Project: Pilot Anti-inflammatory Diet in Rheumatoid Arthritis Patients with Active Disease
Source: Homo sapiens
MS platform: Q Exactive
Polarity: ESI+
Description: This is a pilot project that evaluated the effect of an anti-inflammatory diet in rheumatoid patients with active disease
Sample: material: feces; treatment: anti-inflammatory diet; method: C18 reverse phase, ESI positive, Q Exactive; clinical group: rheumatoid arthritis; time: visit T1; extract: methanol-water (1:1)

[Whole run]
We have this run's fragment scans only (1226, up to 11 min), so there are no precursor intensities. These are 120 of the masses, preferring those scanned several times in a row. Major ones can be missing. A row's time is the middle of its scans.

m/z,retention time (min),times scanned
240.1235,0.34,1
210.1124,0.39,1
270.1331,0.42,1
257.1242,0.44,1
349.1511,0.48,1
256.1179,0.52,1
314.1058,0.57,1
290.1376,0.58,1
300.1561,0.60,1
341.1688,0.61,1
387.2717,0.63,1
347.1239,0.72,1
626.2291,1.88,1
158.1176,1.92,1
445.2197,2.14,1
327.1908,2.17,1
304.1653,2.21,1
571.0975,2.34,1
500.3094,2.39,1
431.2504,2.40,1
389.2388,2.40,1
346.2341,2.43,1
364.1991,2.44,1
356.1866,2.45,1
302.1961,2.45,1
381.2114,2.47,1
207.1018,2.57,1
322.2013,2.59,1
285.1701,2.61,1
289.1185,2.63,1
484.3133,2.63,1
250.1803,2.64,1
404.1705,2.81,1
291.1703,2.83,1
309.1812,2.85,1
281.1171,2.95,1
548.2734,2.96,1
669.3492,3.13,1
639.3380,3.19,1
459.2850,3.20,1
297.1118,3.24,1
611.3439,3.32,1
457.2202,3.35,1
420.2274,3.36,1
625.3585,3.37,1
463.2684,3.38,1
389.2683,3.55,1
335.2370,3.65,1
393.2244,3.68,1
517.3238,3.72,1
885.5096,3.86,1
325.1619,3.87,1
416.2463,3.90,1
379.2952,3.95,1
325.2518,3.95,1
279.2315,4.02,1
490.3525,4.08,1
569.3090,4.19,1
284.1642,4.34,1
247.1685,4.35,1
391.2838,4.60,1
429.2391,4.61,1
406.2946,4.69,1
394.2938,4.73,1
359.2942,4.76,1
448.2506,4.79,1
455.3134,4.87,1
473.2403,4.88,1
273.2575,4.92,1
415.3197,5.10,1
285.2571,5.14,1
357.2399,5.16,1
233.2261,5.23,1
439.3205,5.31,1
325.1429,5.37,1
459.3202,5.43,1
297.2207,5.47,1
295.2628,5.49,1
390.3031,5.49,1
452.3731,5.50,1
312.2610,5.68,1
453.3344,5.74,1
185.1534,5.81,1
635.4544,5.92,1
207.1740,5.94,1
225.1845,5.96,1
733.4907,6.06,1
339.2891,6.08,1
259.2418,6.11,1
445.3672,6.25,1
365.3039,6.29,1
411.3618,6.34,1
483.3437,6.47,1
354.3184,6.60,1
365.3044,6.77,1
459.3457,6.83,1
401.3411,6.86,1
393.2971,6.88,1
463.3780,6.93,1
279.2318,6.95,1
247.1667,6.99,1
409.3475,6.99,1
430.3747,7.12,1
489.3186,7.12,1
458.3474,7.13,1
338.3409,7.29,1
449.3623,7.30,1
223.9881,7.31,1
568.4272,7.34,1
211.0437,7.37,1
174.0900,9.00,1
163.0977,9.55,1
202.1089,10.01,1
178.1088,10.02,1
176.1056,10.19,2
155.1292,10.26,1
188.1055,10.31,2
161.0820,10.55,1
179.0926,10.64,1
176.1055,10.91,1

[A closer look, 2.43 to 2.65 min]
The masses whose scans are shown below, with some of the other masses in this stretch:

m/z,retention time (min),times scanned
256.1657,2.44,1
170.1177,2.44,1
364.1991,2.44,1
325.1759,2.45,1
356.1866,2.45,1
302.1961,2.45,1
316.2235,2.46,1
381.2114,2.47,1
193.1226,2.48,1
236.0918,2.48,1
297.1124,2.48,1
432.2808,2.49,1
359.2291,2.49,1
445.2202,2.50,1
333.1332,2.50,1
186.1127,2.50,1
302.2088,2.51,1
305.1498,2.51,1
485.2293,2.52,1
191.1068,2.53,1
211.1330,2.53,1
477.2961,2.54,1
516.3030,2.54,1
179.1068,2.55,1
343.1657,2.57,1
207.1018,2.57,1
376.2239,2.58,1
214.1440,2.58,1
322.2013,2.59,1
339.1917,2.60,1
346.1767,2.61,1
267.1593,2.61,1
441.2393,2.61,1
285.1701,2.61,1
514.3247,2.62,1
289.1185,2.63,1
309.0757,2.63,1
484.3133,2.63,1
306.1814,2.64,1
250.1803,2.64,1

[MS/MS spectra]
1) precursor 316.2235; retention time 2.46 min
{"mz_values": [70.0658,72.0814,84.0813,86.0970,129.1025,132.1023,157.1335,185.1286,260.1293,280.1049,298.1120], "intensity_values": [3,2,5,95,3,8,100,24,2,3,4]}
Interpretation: C15H30N3O4+; most likely C15H29N3O4 as [M+H]+. No structure assigned. Confidence 0.99.
Ranked candidates for C15H29N3O4 [M+H]+:
Ala-Ile-Ile, CCC(C)C(NC(=O)C(NC(=O)C(C)N)C(C)CC)C(=O)O (0.08)
Ala-Ile-Leu, CCC(C)C(NC(=O)C(C)N)C(=O)NC(CC(C)C)C(=O)O (0.06)
Ala-Leu-Ile, CCC(C)C(NC(=O)C(CC(C)C)NC(=O)C(C)N)C(=O)O (0.05)
Ala-Leu-Leu, CC(C)CC(NC(=O)C(CC(C)C)NC(=O)C(C)N)C(=O)O (0.03)
other (0.78)
Assigned peaks:
84.0813: C5H10N+
86.0970: C5H12N+
132.1023: C6H14NO2+
157.1335: C8H17N2O+
185.1286: C9H17N2O2+

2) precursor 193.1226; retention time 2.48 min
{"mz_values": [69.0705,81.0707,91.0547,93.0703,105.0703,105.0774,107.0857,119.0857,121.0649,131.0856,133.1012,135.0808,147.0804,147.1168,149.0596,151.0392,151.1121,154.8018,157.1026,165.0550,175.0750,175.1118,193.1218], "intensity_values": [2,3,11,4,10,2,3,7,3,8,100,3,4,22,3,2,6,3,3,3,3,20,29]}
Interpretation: Composition C12H17O2+; not identified further. Confidence 1.00.
Assigned peaks:
91.0547: C7H7+
105.0703: C8H9+ (loss of C4H8O2)
119.0857: C9H11+ (loss of C3H6O2)
131.0856: C10H11+ (loss of C2H6O2)
133.1012: C10H13+ (loss of C2H4O2)
147.1168: C11H15+ (loss of CH2O2)
151.1121: C10H15O+ (loss of C2H2O)
175.1118: C12H15O+ (loss of H2O)
193.1218: C12H17O2+ precursor

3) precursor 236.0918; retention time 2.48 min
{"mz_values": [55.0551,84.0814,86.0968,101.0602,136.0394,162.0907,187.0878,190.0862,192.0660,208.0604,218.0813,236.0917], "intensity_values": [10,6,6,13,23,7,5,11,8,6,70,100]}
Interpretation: C12H14NO4+; most likely C12H13NO4 as [M+H]+. No structure assigned. This scan alone may not settle the call. Confidence 0.81.
Assigned peaks:
55.0551: C4H7+
84.0814: C5H10N+
101.0602: C5H9O2+
136.0394: C7H6NO2+
162.0907: C10H12NO+ (loss of C2H2O3)
190.0862: C11H12NO2+ (loss of CH2O2)
192.0660: C10H10NO3+ (loss of C2H4O)
208.0604: C10H10NO4+ (loss of C2H4)
218.0813: C12H12NO3+ (loss of H2O)
236.0917: C12H14NO4+ precursor

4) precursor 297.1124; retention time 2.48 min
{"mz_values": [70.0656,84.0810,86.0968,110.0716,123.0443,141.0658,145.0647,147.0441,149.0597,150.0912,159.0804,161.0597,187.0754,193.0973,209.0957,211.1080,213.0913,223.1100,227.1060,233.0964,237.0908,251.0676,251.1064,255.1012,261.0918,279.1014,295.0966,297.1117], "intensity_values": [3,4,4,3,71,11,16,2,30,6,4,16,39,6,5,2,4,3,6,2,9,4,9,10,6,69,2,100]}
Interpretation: Composition C18H17O4+; not identified further. Confidence 1.00.
Assigned peaks:
123.0443: C7H7O2+
145.0647: C10H9O+
149.0597: C9H9O2+
159.0804: C11H11O+
161.0597: C10H9O2+
187.0754: C12H11O2+
209.0957: C15H13O+ (loss of C3H4O3)
213.0913: C14H13O2+ (loss of C4H4O2)
227.1060: C15H15O2+ (loss of C3H2O2)
237.0908: C16H13O2+ (loss of C2H4O2)
251.1064: C17H15O2+ (loss of CH2O2)
255.1012: C16H15O3+ (loss of C2H2O)
261.0918: C18H13O2+ (loss of 2 H2O)
279.1014: C18H15O3+ (loss of H2O)
297.1117: C18H17O4+ precursor

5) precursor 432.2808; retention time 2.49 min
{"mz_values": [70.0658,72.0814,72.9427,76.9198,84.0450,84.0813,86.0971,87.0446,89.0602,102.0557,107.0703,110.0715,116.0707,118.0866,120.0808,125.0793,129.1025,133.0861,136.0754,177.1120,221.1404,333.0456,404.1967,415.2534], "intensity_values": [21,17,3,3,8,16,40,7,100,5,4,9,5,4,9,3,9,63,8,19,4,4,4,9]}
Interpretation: Composition C18H42NO10+; not identified further. Confidence 1.00.
Assigned peaks:
87.0446: C4H7O2+
89.0602: C4H9O2+
133.0861: C6H13O3+
177.1120: C8H17O4+
415.2534: C18H39O10+ (loss of NH3)

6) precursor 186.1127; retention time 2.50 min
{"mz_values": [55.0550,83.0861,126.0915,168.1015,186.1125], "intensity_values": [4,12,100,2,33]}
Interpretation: Composition C9H16NO3+; not identified further. Confidence 0.99.
Assigned peaks:
83.0861: C6H11+
126.0915: C7H12NO+ (loss of C2H4O2)
186.1125: C9H16NO3+ precursor

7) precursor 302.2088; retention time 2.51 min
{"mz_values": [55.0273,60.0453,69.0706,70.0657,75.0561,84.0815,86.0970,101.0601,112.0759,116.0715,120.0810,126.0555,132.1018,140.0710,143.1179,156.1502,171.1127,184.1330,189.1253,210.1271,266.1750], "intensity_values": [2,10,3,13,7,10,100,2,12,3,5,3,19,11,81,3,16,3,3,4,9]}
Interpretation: C14H28N3O4+; most likely C14H27N3O4 as [M+H]+. No structure assigned. Confidence 0.96.
Ranked candidates for C14H27N3O4 [M+H]+:
Gly-Ile-Ile, CCC(C)C(NC(=O)C(NC(=O)CN)C(C)CC)C(=O)O (0.17)
Gly-Leu-Ile, CCC(C)C(NC(=O)C(CC(C)C)NC(=O)CN)C(=O)O (0.05)
Gly-Ile-Leu, CCC(C)C(NC(=O)CN)C(=O)NC(CC(C)C)C(=O)O (0.04)
other (0.74)
Assigned peaks:
60.0453: C2H6NO+
70.0657: C4H8N+
75.0561: C2H7N2O+
84.0815: C5H10N+
86.0970: C5H12N+
112.0759: C6H10NO+
120.0810: C8H10N+
132.1018: C6H14NO2+
140.0710: C7H10NO2+
143.1179: C7H15N2O+
171.1127: C8H15N2O2+

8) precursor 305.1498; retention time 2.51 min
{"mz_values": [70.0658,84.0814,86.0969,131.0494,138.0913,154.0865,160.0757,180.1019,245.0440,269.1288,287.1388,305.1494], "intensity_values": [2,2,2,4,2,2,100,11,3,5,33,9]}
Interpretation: C16H21N2O4+; most likely C16H20N2O4 as [M+H]+. No structure assigned. Confidence 0.97. Class: Indoles and derivatives.
Ranked candidates for C16H20N2O4 [M+H]+:
O=C(O)CCCCC(=O)NCCc1c[nH]c2ccc(O)cc12 (in silico) (0.20)
other (0.80)
Assigned peaks:
131.0494: C9H7O+
160.0757: C10H10NO+
180.1019: C10H14NO2+
269.1288: C16H17N2O2+ (loss of 2 H2O)
287.1388: C16H19N2O3+ (loss of H2O)
305.1494: C16H21N2O4+ precursor

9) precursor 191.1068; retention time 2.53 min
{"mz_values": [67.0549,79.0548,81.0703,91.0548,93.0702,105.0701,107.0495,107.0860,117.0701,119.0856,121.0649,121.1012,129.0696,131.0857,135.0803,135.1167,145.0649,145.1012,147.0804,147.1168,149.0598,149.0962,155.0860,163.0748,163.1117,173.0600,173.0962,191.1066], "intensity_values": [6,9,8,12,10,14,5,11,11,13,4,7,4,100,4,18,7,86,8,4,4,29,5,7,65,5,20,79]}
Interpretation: Composition C12H15O2+; not identified further. Confidence 1.00.
Assigned peaks:
67.0549: C5H7+
79.0548: C6H7+
81.0703: C6H9+
91.0548: C7H7+
93.0702: C7H9+ (loss of C5H6O2)
105.0701: C8H9+ (loss of C4H6O2)
107.0495: C7H7O+ (loss of C5H8O)
107.0860: C8H11+ (loss of C4H4O2)
117.0701: C9H9+ (loss of C3H6O2)
119.0856: C9H11+ (loss of C3H4O2)
121.1012: C9H13+ (loss of C3H2O2)
129.0696: C10H9+ (loss of C2H6O2)
131.0857: C10H11+ (loss of C2H4O2)
135.1167: C10H15+ (loss of C2O2)
145.0649: C10H9O+ (loss of C2H6O)
145.1012: C11H13+ (loss of CH2O2)
147.0804: C10H11O+ (loss of C2H4O)
147.1168: C11H15+ (loss of CO2)
149.0962: C10H13O+ (loss of C2H2O)
155.0860: C12H11+ (loss of 2 H2O)
163.0748: C10H11O2+ (loss of C2H4)
163.1117: C11H15O+ (loss of CO)
173.0962: C12H13O+ (loss of H2O)
191.1066: C12H15O2+ precursor

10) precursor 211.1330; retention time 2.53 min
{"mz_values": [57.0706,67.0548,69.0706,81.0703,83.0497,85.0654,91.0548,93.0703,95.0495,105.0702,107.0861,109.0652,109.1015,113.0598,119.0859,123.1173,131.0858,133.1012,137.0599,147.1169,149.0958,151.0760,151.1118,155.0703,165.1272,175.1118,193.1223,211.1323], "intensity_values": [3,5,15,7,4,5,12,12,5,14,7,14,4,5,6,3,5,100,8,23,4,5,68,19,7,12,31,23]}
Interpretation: [M+H]+, C12H18O3, CCC=CCC1C(=O)CCC1CC(=O)O, Jasmonic acid [level 2] A positional isomer or stereoisomer could give the same spectrum.
Assigned peaks:
57.0706: C4H9+
67.0548: C5H7+
69.0706: C5H9+
81.0703: C6H9+
83.0497: C5H7O+
85.0654: C5H9O+
91.0548: C7H7+
93.0703: C7H9+
95.0495: C6H7O+
105.0702: C8H9+
107.0861: C8H11+
109.0652: C7H9O+
109.1015: C8H13+
113.0598: C6H9O2+ (loss of C6H10O)
119.0859: C9H11+ (loss of C3H8O3)
123.1173: C9H15+ (loss of C3H4O3)
131.0858: C10H11+
133.1012: C10H13+ (loss of C2H6O3)
137.0599: C8H9O2+ (loss of C4H10O)
147.1169: C11H15+ (loss of CH2O2 + H2O)
149.0958: C10H13O+ (loss of C2H6O2)
151.0760: C9H11O2+ (loss of C3H8O)
151.1118: C10H15O+ (loss of C2H4O2)
155.0703: C8H11O3+ (loss of C4H8)
165.1272: C11H17O+ (loss of CH2O2)
175.1118: C12H15O+ (loss of 2 H2O)
193.1223: C12H17O2+ (loss of H2O)
211.1323: C12H19O3+ precursor

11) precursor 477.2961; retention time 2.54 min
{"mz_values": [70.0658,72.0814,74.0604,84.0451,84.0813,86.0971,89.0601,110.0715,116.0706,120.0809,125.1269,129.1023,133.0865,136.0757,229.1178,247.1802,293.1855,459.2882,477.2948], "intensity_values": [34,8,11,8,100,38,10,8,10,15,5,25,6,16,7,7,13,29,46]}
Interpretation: Formula candidates: C26H41N2O6+, score 0.60; C27H37N6O2+, score 0.09. The first would be C26H40N2O6 as [M+H]+. Under C26H41N2O6+: fragments: 293.1855 C16H25N2O3+, 247.1802 C15H23N2O+, 229.1178 C10H17N2O4+, 136.0757 C8H10NO+, 129.1023 C6H13N2O+, 120.0809 C8H10N+, 116.0706 C5H10NO2+, 86.0971 C5H12N+, 84.0813 C5H10N+, 84.0451 C4H6NO+, 74.0604 C3H8NO+, 72.0814 C4H10N+, 70.0658 C4H8N+. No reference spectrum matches.

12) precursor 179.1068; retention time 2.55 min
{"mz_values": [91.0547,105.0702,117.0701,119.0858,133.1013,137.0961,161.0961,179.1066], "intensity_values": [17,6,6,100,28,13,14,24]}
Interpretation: Composition C11H15O2+; not identified further. Confidence 1.00.
Assigned peaks:
91.0547: C7H7+ (loss of C4H8O2)
105.0702: C8H9+ (loss of C3H6O2)
117.0701: C9H9+ (loss of C2H6O2)
119.0858: C9H11+ (loss of C2H4O2)
133.1013: C10H13+ (loss of CH2O2)
137.0961: C9H13O+ (loss of C2H2O)
161.0961: C11H13O+ (loss of H2O)
179.1066: C11H15O2+ precursor

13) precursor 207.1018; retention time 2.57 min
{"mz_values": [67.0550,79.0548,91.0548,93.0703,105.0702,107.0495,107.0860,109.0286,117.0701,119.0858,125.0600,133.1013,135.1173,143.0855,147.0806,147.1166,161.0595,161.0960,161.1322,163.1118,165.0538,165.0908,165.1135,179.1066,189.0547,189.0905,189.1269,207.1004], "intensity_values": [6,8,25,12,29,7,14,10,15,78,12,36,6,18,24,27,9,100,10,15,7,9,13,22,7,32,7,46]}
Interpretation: Composition C12H15O3+; not identified further. Confidence 1.00.
Assigned peaks:
67.0550: C5H7+
79.0548: C6H7+
91.0548: C7H7+
93.0703: C7H9+
105.0702: C8H9+
107.0495: C7H7O+
107.0860: C8H11+
109.0286: C6H5O2+ (loss of C6H10O)
117.0701: C9H9+ (loss of C3H6O3)
119.0858: C9H11+ (loss of C3H4O3)
125.0600: C7H9O2+ (loss of C5H6O)
133.1013: C10H13+ (loss of C2H2O3)
135.1173: C10H15+ (loss of C2O3)
143.0855: C11H11+ (loss of CH2O2 + H2O)
147.0806: C10H11O+ (loss of C2H4O2)
161.0595: C10H9O2+ (loss of C2H6O)
161.0960: C11H13O+ (loss of CH2O2)
163.1118: C11H15O+ (loss of CO2)
165.0908: C10H13O2+ (loss of C2H2O)
179.1066: C11H15O2+ (loss of CO)
189.0905: C12H13O2+ (loss of H2O)
207.1004: C12H15O3+ precursor

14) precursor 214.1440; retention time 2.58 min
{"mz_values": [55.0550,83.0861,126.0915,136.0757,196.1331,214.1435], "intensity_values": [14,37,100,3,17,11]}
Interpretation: Composition C11H20NO3+; not identified further. Confidence 1.00.
Assigned peaks:
55.0550: C4H7+
83.0861: C6H11+
126.0915: C7H12NO+ (loss of C4H8O2)
196.1331: C11H18NO2+ (loss of H2O)
214.1435: C11H20NO3+ precursor

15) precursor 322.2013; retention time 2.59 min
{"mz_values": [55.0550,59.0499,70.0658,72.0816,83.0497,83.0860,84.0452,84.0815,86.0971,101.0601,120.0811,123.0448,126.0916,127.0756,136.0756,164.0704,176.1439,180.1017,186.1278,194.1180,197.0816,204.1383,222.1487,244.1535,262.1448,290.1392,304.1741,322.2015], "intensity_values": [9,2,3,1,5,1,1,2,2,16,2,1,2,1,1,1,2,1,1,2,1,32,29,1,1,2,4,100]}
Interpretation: Composition C18H28NO4+; not identified further. Confidence 1.00.
Assigned peaks:
55.0550: C4H7+
59.0499: C3H7O+
70.0658: C4H8N+
83.0497: C5H7O+
84.0815: C5H10N+
86.0971: C5H12N+
101.0601: C5H9O2+
120.0811: C8H10N+
126.0916: C7H12NO+
176.1439: C12H18N+
194.1180: C11H16NO2+
204.1383: C13H18NO+
222.1487: C13H20NO2+
322.2015: C18H28NO4+ precursor

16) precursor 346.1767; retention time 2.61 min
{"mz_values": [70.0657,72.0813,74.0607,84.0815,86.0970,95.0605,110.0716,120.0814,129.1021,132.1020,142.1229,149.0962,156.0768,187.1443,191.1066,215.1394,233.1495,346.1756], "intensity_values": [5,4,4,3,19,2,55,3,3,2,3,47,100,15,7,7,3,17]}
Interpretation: Small ions: 156.0768 C6H10N3O2+, 149.0962 C10H13O+, 110.0716 C5H8N3+, 86.0970 C5H12N+. Often a marker: 110.0716 (histidine immonium), 86.0970 (leucine or isoleucine immonium); isomers are possible. Formula candidates: C18H24N3O4+, score 0.13. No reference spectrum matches.

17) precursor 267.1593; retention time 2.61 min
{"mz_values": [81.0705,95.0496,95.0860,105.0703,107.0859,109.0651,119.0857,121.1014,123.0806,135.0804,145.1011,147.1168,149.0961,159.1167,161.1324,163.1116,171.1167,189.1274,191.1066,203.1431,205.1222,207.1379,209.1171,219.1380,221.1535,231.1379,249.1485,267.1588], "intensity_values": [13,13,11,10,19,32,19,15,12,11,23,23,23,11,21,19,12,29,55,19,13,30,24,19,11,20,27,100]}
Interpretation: Composition C15H23O4+; not identified further. Confidence 1.00.
Assigned peaks:
81.0705: C6H9+
95.0496: C6H7O+
95.0860: C7H11+
105.0703: C8H9+
107.0859: C8H11+
109.0651: C7H9O+
119.0857: C9H11+
121.1014: C9H13+
123.0806: C8H11O+
135.0804: C9H11O+
145.1011: C11H13+
147.1168: C11H15+
149.0961: C10H13O+
159.1167: C12H15+
161.1324: C12H17+
163.1116: C11H15O+
171.1167: C13H15+
189.1274: C13H17O+ (loss of C2H6O3)
191.1066: C12H15O2+ (loss of C3H8O2)
203.1431: C14H19O+ (loss of CH2O2 + H2O)
205.1222: C13H17O2+ (loss of C2H6O2)
207.1379: C13H19O2+ (loss of C2H4O2)
209.1171: C12H17O3+ (loss of C3H6O)
219.1380: C14H19O2+ (loss of CH4O2)
221.1535: C14H21O2+ (loss of CH2O2)
231.1379: C15H19O2+ (loss of 2 H2O)
249.1485: C15H21O3+ (loss of H2O)
267.1588: C15H23O4+ precursor

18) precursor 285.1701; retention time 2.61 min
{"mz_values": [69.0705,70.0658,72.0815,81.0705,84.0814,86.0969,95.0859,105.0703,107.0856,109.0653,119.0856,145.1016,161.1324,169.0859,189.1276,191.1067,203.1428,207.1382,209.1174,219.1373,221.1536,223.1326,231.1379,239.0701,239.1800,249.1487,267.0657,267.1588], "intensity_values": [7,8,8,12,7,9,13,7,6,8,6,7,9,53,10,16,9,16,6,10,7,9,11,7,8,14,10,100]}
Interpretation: C15H25O5+; most likely C15H24O5 as [M+H]+. No structure assigned. Confidence 0.76.
Ranked candidates for C15H24O5 [M+H]+:
Dihydroartemisinin, CC1CCC2C(C)C(O)OC3OC4(C)CCC1C32OO4 (0.28)
CC1CCC2C(C)C(O)OC3OCC4(C)CC1C32OO4 (0.11)
CC1CCC2C(C)(O)COC3OC4(C)CCC1C32OO4 (0.04)
CC1COC2OC3(C)CCC4C(C)C(O)CC1C24OO3 (0.03)
CC1CCC2C(CO)COC3OC4(C)CCC1C32OO4 (0.03)
other (0.51)
Assigned peaks:
69.0705: C5H9+
81.0705: C6H9+
95.0859: C7H11+
105.0703: C8H9+
107.0856: C8H11+
109.0653: C7H9O+
119.0856: C9H11+
145.1016: C11H13+
161.1324: C12H17+
169.0859: C9H13O3+
189.1276: C13H17O+
191.1067: C12H15O2+
203.1428: C14H19O+
207.1382: C13H19O2+ (loss of C2H6O3)
209.1174: C12H17O3+ (loss of C3H8O2)
219.1373: C14H19O2+
221.1536: C14H21O2+ (loss of CH2O2 + H2O)
223.1326: C13H19O3+ (loss of C2H6O2)
231.1379: C15H19O2+ (loss of 3 H2O)
249.1487: C15H21O3+ (loss of 2 H2O)
267.1588: C15H23O4+ (loss of H2O)

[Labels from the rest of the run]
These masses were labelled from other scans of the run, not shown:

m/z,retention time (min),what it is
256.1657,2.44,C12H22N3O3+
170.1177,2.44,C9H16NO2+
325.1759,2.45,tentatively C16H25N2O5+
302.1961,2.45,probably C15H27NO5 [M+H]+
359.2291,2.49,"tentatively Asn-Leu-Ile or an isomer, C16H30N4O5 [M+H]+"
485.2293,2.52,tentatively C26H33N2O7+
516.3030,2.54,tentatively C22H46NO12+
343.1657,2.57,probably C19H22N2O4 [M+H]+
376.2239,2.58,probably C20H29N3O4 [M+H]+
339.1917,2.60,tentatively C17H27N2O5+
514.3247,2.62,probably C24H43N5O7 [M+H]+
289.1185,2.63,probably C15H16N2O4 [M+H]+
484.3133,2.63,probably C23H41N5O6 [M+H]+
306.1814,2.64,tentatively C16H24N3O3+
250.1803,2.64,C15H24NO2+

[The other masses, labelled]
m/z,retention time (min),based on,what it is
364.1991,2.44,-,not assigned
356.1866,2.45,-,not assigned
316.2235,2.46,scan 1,probably C15H29N3O4 [M+H]+
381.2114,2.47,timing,probably [M+Na]+ of the molecule that gives 359.2291 (tentatively Asn-Leu-Ile or an isomer)
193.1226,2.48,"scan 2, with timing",probably [M+H-H2O]+ of the molecule that gives 211.1330 (putatively Jasmonic acid)
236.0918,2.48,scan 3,probably C12H13NO4 [M+H]+
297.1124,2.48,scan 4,C18H17O4+
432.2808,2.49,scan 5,C18H42NO10+
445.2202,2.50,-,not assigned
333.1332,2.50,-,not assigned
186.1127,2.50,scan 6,C9H16NO3+
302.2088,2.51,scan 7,probably C14H27N3O4 [M+H]+
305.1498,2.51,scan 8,probably C16H20N2O4 [M+H]+
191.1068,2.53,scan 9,C12H15O2+
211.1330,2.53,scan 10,"putatively Jasmonic acid, C12H18O3 [M+H]+"
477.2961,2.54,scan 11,not assigned
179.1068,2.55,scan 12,C11H15O2+
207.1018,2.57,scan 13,C12H15O3+
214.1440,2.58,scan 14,C11H20NO3+
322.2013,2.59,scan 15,C18H28NO4+
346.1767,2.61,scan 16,not assigned
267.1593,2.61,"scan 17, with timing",probably [M+H-H2O]+ of the molecule that gives 285.1701 (C15H24O5)
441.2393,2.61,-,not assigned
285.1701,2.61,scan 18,probably C15H24O5 [M+H]+
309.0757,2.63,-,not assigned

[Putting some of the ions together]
- At 2.49 min, 2 masses probably come from one molecule, tentatively Asn-Leu-Ile or an isomer (C16H30N4O5): 359.2291 [M+H]+ and 381.2114 [M+Na]+.
- At 2.53 min, 2 masses probably come from one molecule, putatively Jasmonic acid (C12H18O3): 211.1330 [M+H]+ and 193.1226 [M+H-H2O]+.
- At 2.61 min, 2 masses probably come from one molecule, C15H24O5: 285.1701 [M+H]+ and 267.1593 [M+H-H2O]+.